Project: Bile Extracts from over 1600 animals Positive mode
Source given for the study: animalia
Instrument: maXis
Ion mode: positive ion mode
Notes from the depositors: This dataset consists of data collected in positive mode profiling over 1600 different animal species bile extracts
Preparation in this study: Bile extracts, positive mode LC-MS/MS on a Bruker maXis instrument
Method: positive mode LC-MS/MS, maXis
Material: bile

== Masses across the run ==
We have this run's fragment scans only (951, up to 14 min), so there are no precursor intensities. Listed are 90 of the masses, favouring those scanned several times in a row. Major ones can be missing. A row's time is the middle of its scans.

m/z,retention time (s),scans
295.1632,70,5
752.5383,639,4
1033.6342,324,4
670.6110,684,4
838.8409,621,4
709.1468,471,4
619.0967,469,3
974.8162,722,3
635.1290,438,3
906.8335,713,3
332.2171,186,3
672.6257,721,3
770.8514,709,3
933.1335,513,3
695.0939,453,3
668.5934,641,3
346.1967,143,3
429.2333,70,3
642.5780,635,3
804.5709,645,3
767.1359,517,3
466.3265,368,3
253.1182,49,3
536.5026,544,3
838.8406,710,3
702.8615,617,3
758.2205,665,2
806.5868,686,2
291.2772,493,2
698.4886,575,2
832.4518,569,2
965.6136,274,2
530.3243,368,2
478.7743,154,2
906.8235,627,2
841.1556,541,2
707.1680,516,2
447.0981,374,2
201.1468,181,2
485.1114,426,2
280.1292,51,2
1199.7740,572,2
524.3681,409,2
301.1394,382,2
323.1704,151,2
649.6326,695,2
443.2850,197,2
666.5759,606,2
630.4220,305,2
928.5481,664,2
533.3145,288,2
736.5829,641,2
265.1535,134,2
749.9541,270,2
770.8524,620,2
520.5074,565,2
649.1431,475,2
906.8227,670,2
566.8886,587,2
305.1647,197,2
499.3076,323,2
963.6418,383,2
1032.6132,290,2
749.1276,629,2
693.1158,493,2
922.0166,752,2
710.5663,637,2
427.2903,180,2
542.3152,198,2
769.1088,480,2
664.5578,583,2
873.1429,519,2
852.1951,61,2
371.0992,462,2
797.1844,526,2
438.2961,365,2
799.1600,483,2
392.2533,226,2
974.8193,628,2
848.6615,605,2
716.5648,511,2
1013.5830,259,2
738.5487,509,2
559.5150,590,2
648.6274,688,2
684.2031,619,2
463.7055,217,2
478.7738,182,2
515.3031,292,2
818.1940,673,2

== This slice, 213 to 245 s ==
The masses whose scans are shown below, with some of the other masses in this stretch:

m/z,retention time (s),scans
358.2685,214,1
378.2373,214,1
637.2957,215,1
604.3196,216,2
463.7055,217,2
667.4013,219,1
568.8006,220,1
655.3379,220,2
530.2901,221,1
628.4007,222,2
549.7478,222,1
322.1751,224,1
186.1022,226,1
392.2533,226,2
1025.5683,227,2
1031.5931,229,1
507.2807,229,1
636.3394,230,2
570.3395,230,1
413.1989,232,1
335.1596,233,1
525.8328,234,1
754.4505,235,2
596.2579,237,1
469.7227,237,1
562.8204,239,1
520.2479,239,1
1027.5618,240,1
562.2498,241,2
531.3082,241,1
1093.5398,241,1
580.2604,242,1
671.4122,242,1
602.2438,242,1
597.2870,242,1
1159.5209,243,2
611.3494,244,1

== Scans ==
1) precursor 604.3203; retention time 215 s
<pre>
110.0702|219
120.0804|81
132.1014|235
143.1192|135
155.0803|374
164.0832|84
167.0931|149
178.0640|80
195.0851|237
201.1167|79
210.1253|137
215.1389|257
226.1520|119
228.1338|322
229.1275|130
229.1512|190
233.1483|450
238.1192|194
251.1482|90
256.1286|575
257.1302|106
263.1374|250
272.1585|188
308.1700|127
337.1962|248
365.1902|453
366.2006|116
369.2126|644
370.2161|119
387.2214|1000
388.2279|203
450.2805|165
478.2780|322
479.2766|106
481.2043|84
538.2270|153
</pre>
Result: Low-mass fragments fit 120.0804 C8H10N+.

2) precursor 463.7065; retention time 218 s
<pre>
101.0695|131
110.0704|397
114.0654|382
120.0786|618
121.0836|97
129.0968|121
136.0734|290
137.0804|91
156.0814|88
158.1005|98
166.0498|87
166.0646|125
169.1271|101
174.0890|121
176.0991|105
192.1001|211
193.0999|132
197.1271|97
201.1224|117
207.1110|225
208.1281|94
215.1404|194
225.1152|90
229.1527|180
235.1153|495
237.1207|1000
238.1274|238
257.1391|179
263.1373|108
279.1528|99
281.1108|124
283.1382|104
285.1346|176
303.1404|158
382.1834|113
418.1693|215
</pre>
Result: Low-mass fragments fit 156.0814 C11H10N+, 101.0695 C4H9N2O+.

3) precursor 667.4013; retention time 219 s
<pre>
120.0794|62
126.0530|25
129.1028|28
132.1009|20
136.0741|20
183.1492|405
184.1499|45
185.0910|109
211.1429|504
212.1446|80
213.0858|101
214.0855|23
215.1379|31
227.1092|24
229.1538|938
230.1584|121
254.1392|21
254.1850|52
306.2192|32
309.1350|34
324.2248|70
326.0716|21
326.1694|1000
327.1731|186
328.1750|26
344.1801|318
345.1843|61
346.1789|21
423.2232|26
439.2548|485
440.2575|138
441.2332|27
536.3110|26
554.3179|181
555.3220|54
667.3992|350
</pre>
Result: C32H55N6O9+; most likely C32H54N6O9 as [M+H]+. No structure assigned. (p = 0.98).
Peak assignments:
  667.3992 = C32H55N6O9+ precursor
  439.2548 = C21H35N4O6+
  344.1801 = C15H26N3O6+
  326.1694 = C15H24N3O5+
  254.1850 = C13H24N3O2+
  229.1538 = C11H21N2O3+
  211.1429 = C11H19N2O2+
  185.0910 = C8H13N2O3+
  183.1492 = C10H19N2O+
  120.0794 = C8H10N+

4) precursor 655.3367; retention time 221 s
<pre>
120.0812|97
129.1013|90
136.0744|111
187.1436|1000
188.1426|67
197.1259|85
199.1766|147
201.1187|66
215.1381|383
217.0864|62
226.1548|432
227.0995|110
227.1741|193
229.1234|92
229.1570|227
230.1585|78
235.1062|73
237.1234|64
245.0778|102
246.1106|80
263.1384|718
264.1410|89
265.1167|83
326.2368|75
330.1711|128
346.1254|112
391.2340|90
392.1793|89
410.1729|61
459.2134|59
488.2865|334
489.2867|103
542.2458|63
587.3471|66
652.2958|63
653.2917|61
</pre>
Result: Formula candidates: C27H51N4O14+ 0.08. Low-mass fragments fit 120.0812 C8H10N+.

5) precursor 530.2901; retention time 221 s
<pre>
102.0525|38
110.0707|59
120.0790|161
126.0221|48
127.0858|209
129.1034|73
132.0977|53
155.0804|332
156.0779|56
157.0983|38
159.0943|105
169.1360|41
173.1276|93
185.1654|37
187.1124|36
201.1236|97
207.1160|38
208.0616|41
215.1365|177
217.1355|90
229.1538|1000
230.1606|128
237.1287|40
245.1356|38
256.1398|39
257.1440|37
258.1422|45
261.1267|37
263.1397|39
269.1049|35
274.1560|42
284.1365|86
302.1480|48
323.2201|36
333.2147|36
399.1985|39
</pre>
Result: Tentative composition C22H40N7O8+. This spectrum alone may not be enough to confirm it. (p = 0.69).
Peak assignments:
  230.1606 = C9H20N5O2+
  229.1538 = C11H21N2O3+
  208.0616 = C11H6N5+
  201.1236 = C9H17N2O3+
  173.1276 = C8H17N2O2+
  155.0804 = C7H11N2O2+
  127.0858 = C6H11N2O+
  120.0790 = C8H10N+
  110.0707 = C5H8N3+

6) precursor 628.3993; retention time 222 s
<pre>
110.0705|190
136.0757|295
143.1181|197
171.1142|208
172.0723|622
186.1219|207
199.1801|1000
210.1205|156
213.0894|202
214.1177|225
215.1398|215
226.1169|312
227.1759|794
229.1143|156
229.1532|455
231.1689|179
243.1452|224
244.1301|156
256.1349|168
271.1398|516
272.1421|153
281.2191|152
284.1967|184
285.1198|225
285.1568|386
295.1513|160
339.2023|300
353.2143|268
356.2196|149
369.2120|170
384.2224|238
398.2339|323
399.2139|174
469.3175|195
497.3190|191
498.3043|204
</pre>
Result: C29H54N7O8+; most likely C29H53N7O8 as [M+H]+. No structure assigned. A better scan would help confirm this. (p = 0.92).
Peak assignments:
  399.2139 = C19H31N2O7+
  398.2339 = C13H32N7O7+
  384.2224 = C17H30N5O5+
  369.2120 = C17H29N4O5+
  356.2196 = C17H30N3O5+
  284.1967 = C14H26N3O3+
  243.1452 = C10H19N4O3+
  231.1689 = C11H23N2O3+
  229.1532 = C11H21N2O3+
  229.1143 = C5H17N4O6+
  227.1759 = C12H23N2O2+
  226.1169 = C10H16N3O3+
  215.1398 = C10H19N2O3+
  214.1177 = C9H16N3O3+
  199.1801 = C11H23N2O+
  143.1181 = C7H15N2O+
  136.0757 = C8H10NO+
  110.0705 = C5H8N3+

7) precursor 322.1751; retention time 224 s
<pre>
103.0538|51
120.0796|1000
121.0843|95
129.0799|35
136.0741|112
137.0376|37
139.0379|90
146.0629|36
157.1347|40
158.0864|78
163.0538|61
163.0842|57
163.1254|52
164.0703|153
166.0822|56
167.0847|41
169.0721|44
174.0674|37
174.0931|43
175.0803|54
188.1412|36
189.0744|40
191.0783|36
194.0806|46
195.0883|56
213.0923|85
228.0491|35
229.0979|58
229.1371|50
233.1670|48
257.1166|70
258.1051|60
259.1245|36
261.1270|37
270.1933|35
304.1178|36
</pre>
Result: Tentative composition C16H24N3O4+. (p = 0.52).
Peak assignments:
  229.0979 = C13H13N2O2+
  194.0806 = C10H12NO3+
  167.0847 = C13H11+
  166.0822 = C4H12N3O4+
  164.0703 = C9H10NO2+
  163.0538 = C13H7+
  139.0379 = C7H7O3+
  136.0741 = C8H10NO+
  120.0796 = C8H10N+
  103.0538 = C8H7+

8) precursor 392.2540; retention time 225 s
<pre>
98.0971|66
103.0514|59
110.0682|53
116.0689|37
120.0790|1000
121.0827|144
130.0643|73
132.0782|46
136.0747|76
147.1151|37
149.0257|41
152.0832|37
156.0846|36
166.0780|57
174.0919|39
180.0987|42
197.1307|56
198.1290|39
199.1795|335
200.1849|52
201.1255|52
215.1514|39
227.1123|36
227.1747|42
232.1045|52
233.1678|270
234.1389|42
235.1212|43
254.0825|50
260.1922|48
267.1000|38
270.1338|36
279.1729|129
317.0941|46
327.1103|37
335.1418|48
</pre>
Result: C21H34N3O4+; most likely C21H33N3O4 as [M+H]+. No structure assigned. (p = 0.84).
Peak assignments:
  279.1729 = C20H23O+
  227.1747 = C12H23N2O2+
  199.1795 = C11H23N2O+
  197.1307 = C15H17+
  180.0987 = C5H14N3O4+
  136.0747 = C8H10NO+
  130.0643 = C9H8N+
  120.0790 = C8H10N+
  98.0971 = C6H12N+
Candidates for C21H33N3O4 [M+H]+, with the chance of each:
  Phe-Leu-Leu, CC(C)CC(NC(=O)C(CC(C)C)NC(=O)C(N)Cc1ccccc1)C(=O)O: 0.15
  Leu-Leu-Phe, CC(C)CC(N)C(=O)NC(CC(C)C)C(=O)NC(Cc1ccccc1)C(=O)O: 0.10
  Phe-Ile-Ile, CCC(C)C(NC(=O)C(NC(=O)C(N)Cc1ccccc1)C(C)CC)C(=O)O: 0.10
  Leu-Phe-Leu, CC(C)CC(N)C(=O)NC(Cc1ccccc1)C(=O)NC(CC(C)C)C(=O)O: 0.09
  Phe-Leu-Ile, CCC(C)C(NC(=O)C(CC(C)C)NC(=O)C(N)Cc1ccccc1)C(=O)O: 0.07
  not listed: 0.49

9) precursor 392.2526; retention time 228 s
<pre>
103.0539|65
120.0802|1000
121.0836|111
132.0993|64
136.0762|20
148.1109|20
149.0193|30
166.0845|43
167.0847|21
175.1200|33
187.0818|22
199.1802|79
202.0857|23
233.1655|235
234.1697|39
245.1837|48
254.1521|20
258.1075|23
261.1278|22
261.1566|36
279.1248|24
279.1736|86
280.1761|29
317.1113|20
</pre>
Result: [M+H]+ of C21H33N3O4; a weak lead is Phe-Leu-Ile, CCC(C)C(NC(=O)C(CC(C)C)NC(=O)C(N)Cc1ccccc1)C(=O)O or something close to it. (p = 0.52). Class: Polypeptides.
Peak assignments:
  279.1736 = C20H23O+
  245.1837 = C12H25N2O3+
  233.1655 = C14H21N2O+
  199.1802 = C11H23N2O+
  166.0845 = C9H12NO2+
  120.0802 = C8H10N+
  103.0539 = C8H7+

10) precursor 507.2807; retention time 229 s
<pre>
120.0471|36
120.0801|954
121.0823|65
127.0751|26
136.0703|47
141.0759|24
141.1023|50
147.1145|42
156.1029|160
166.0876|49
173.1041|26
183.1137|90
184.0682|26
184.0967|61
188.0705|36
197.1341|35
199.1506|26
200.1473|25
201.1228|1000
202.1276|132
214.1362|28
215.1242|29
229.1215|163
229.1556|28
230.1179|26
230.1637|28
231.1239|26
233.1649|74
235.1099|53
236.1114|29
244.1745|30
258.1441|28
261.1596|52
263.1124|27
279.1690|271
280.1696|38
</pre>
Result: C25H39N4O7+; most likely C25H38N4O7 as [M+H]+. No structure assigned. (p = 0.98). Class: Polypeptides.
Peak assignments:
  279.1690 = C15H23N2O3+
  261.1596 = C15H21N2O2+
  235.1099 = C17H15O+
  233.1649 = C14H21N2O+
  229.1215 = C15H17O2+
  201.1228 = C9H17N2O3+
  184.0967 = C9H14NO3+
  183.1137 = C9H15N2O2+
  141.1023 = C7H13N2O+
  136.0703 = C3H10N3O3+
  120.0801 = C8H10N+

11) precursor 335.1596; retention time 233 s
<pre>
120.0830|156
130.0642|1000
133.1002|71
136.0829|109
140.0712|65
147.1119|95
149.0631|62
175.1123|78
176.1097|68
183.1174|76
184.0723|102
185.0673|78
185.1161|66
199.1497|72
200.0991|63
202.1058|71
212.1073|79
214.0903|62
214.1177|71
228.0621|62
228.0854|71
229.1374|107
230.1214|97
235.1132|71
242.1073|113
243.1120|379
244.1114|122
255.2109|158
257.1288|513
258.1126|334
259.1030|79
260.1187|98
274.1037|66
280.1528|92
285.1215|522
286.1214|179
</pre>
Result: Tentative composition C17H23N2O5+. A better scan would help confirm this. (p = 0.88).
Peak assignments:
  285.1215 = C16H17N2O3+
  280.1528 = C15H22NO4+ loss of C2HNO
  258.1126 = C15H16NO3+ loss of C2H7NO2
  257.1288 = C15H17N2O2+ loss of C2H6O3
  243.1120 = C14H15N2O2+ loss of C3H8O3
  228.0854 = C10H14NO5+
  212.1073 = C14H14NO+
  202.1058 = C9H16NO4+
  185.1161 = C10H17O3+
  183.1174 = C14H15+
  175.1123 = C12H15O+
  147.1119 = C6H15N2O2+
  140.0712 = C7H10NO2+
  133.1002 = C10H13+
  130.0642 = C9H8N+

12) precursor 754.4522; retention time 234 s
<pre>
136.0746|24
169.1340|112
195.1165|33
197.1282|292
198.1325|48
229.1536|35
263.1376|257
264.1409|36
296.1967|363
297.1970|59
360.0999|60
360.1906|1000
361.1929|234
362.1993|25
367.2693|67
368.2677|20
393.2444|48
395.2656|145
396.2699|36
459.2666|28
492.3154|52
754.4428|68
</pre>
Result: C39H60N7O8+; most likely C39H59N7O8 as [M+H]+. No structure assigned. (p = 0.87). Class: Polypeptides.
Peak assignments:
  754.4428 = C39H60N7O8+ precursor
  297.1970 = C19H25N2O+
  296.1967 = C15H26N3O3+
  263.1376 = C14H19N2O3+
  197.1282 = C10H17N2O2+
  169.1340 = C9H17N2O+
Candidates for C39H59N7O8 [M+H]+, with the chance of each:
  CC(C)C(N)C(=O)N1CCCC1C(=O)NC(C(=O)NC(C(=O)N1CCCC1C(=O)N1CCCC1C(=O)NC(Cc1ccccc1)C(=O)O)C(C)C)C(C)C (in silico): 0.12
  not listed: 0.88

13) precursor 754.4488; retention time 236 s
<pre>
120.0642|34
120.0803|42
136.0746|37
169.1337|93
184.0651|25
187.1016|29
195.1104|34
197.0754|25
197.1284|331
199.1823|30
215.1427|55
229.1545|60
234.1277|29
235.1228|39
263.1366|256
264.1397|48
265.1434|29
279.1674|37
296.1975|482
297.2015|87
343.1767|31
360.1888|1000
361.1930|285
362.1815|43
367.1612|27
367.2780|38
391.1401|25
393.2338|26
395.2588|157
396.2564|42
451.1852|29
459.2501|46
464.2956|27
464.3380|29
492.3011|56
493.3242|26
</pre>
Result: C39H60N7O8+; most likely C39H59N7O8 as [M+H]+. No structure assigned. (p = 0.86). Class: Polypeptides.
Peak assignments:
  229.1545 = C11H21N2O3+
  215.1427 = C15H19O+
  197.1284 = C10H17N2O2+
  169.1337 = C9H17N2O+
  120.0803 = C8H10N+
Candidates for C39H59N7O8 [M+H]+, with the chance of each:
  CC(C)C(N)C(=O)N1CCCC1C(=O)NC(C(=O)NC(C(=O)N1CCCC1C(=O)N1CCCC1C(=O)NC(Cc1ccccc1)C(=O)O)C(C)C)C(C)C (in silico): 0.12
  not listed: 0.88

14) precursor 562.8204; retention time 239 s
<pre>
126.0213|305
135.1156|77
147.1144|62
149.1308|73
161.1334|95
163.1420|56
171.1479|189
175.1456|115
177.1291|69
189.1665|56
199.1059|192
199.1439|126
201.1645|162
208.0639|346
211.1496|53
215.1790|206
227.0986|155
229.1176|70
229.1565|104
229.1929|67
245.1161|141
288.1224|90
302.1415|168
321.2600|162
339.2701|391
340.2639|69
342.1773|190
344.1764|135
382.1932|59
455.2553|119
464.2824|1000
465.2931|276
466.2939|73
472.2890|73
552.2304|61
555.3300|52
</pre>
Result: Low-mass fragments fit 163.1420 C7H19N2O2+.

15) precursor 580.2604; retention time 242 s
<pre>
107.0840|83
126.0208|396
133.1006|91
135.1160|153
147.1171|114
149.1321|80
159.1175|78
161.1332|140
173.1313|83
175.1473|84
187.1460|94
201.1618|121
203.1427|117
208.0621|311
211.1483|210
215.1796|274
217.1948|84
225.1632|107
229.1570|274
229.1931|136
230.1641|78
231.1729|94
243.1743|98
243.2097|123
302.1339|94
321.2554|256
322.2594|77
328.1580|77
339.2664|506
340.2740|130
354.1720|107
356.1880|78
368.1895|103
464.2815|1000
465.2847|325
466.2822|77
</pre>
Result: [M+H]+ of C26H45NO9S2; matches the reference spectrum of CC(CCC(=O)NCCS(=O)(=O)O)C1CCC2C3CCC4CC(OS(=O)(=O)O)CCC4(C)C3CC(O)C12C.
Peak assignments:
  339.2664 = C24H35O+
  321.2554 = C24H33+
  243.2097 = C18H27+
  243.1743 = C17H23O+
  231.1729 = C16H23O+
  229.1931 = C17H25+
  229.1570 = C16H21O+
  225.1632 = C17H21+
  215.1796 = C16H23+
  211.1483 = C16H19+
  208.0621 = C7H14NO4S+ (piece *C(C)CCC(=O)NCCS(=O)(=O)O)
  203.1427 = C14H19O+
  201.1618 = C15H21+
  187.1460 = C14H19+
  175.1473 = C13H19+
  161.1332 = C12H17+
  159.1175 = C12H15+
  149.1321 = C11H17+
  147.1171 = C11H15+
  135.1160 = C10H15+
  133.1006 = C10H13+
  126.0208 = C2H8NO3S+
  107.0840 = C8H11+

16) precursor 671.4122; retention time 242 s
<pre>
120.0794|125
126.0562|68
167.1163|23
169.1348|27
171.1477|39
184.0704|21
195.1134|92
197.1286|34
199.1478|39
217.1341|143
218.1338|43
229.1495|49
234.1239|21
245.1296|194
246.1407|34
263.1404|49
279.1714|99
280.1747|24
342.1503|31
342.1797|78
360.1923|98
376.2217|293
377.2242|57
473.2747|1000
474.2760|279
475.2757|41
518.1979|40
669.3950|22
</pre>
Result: [M+H]+ of C35H54N6O7; a weak lead is CC(C)CC(NC(=O)C(Cc1ccccc1)NC(=O)C1CCCN1C(=O)C1CCCN1C(=O)C(NC(=O)C(N)C(C)C)C(C)C)C(=O)O or something close to it. (p = 0.57). Class: Polypeptides.
Peak assignments:
  475.2757 = C26H39N2O6+
  473.2747 = C25H37N4O5+
  376.2217 = C20H30N3O4+
  342.1797 = C19H24N3O3+
  217.1341 = C13H17N2O+
  195.1134 = C10H15N2O2+
  120.0794 = C8H10N+

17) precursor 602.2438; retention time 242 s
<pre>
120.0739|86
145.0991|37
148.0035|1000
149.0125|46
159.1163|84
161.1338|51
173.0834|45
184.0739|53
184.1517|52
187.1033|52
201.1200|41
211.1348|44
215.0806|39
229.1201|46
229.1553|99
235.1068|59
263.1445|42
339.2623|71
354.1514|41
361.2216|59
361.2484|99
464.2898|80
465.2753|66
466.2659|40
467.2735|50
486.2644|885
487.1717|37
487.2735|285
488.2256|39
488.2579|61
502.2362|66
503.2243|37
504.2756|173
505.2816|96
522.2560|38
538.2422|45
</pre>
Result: Appears at about the same time as scan 15, and together they fit one molecule, C26H45NO9S2, as [M+H]+ there and [M+Na]+ here. From this scan alone: taurodeoxycholic acid 3-sulfate, CC(CCC(=O)NCCS(=O)(=O)O)C1CCC2C3CCC4CC(OS(=O)(=O)O)CCC4(C)C3CC(O)C12C or a close isomer (C26H45NO9S2, [M+Na]+). (p = 0.93). Class: Steroids and steroid derivatives.
Peak assignments:
  505.2816 = C25H45O8S+ loss of CNNaOS
  504.2756 = C26H43NNaO5S+ loss of H2O4S
  339.2623 = C22H36NaO+
  229.1553 = C14H22NaO+
  159.1163 = C12H15+
Candidates for C26H45NO9S2 [M+Na]+, with the chance of each:
  taurodeoxycholic acid 3-sulfate, CC(CCC(=O)NCCS(=O)(=O)O)C1CCC2C3CCC4CC(OS(=O)(=O)O)CCC4(C)C3CC(O)C12C: 0.33
  Taurochenodeoxycholic acid 3-sulfate, CC(CCC(=O)NCCS(=O)(=O)O)C1CCC2C3C(O)CC4CC(OS(=O)(=O)O)CCC4(C)C3CCC12C: 0.08
  Taurochenodeoxycholic acid 7-sulfate, CC(CCC(=O)NCCS(=O)(=O)O)C1CCC2C3C(OS(=O)(=O)O)CC4CC(O)CCC4(C)C3CCC12C: 0.05
  not listed: 0.54

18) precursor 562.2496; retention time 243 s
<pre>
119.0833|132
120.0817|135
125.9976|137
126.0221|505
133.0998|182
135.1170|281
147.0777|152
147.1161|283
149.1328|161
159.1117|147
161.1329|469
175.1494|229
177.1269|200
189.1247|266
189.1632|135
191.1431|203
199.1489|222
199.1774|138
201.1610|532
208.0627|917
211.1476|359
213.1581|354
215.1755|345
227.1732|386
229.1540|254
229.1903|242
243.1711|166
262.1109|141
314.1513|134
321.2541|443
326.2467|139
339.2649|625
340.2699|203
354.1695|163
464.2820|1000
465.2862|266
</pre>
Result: Ion formula C26H44NO8S2+; adduct and structure open. (p = 1.00). Class: Steroids and steroid derivatives.
Peak assignments:
  464.2820 = C26H42NO4S+ loss of H2O4S
  339.2649 = C24H35O+
  326.2467 = C22H32NO+
  321.2541 = C24H33+
  262.1109 = C11H20NO4S+
  211.1476 = C16H19+
  208.0627 = C7H14NO4S+
  199.1489 = C15H19+
  191.1431 = C13H19O+
  189.1632 = C14H21+
  177.1269 = C12H17O+
  175.1494 = C10H23S+
  161.1329 = C12H17+
  149.1328 = C11H17+
  147.1161 = C11H15+
  135.1170 = C10H15+
  133.0998 = C10H13+
  126.0221 = C2H8NO3S+
  120.0817 = C8H10N+

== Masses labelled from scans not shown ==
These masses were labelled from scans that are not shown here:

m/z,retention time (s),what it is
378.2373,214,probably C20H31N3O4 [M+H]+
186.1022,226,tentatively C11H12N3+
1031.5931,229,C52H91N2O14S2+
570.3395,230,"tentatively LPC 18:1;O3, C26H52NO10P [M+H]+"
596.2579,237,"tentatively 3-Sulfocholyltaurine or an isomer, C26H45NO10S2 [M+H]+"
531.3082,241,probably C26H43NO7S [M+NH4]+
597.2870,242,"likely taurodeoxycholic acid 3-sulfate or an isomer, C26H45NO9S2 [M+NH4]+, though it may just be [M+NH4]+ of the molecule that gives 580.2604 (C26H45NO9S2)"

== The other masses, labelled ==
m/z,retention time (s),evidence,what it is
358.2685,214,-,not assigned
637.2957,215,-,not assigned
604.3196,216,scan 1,not assigned
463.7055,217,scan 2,not assigned
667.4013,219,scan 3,probably C32H54N6O9 [M+H]+
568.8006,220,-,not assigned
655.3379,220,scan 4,not assigned
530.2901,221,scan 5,tentatively C22H40N7O8+
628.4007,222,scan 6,probably C29H53N7O8 [M+H]+
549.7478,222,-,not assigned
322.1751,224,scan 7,tentatively C16H24N3O4+
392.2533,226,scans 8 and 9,"tentatively Phe-Leu-Ile or an isomer, C21H33N3O4 [M+H]+"
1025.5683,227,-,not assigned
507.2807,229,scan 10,probably C25H38N4O7 [M+H]+
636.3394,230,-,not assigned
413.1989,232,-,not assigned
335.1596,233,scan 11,tentatively C17H23N2O5+
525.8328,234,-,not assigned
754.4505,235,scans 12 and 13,probably C39H59N7O8 [M+H]+
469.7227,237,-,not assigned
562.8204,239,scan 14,not assigned
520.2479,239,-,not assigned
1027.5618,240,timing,probably [2M+H]+ of the molecule that gives 531.3082 (C26H43NO7S)
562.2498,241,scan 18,C26H44NO8S2+
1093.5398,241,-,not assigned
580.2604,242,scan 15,"putatively CC(CCC(=O)NCCS(=O)(=O)O)C1CCC2C3CCC4CC(OS(=O)(=O)O)CCC4(C)C3CC(O)C12C, C26H45NO9S2 [M+H]+"
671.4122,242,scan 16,"tentatively CC(C)CC(NC(=O)C(Cc1ccccc1)NC(=O)C1CCCN1C(=O)C1CCCN1C(=O)C(NC(=O)C(N)C(C)C)C(C)C)C(=O)O or an isomer, C35H54N6O7 [M+H]+"
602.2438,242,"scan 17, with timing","taurodeoxycholic acid 3-sulfate or an isomer, C26H45NO9S2 [M+Na]+, though it may just be [M+Na]+ of the molecule that gives 580.2604 (C26H45NO9S2)"
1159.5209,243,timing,probably [2M+H]+ of the molecule that gives 580.2604 (C26H45NO9S2)
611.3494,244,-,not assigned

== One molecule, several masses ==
- At 241 s, 2 masses probably come from one molecule, C26H43NO7S: 531.3082 [M+NH4]+ and 1027.5618 [2M+H]+.
- At 242 s, 2 masses probably come from one molecule, putatively CC(CCC(=O)NCCS(=O)(=O)O)C1CCC2C3CCC4CC(OS(=O)(=O)O)CCC4(C)C3CC(O)C12C (C26H45NO9S2): 580.2604 [M+H]+ and 1159.5209 [2M+H]+.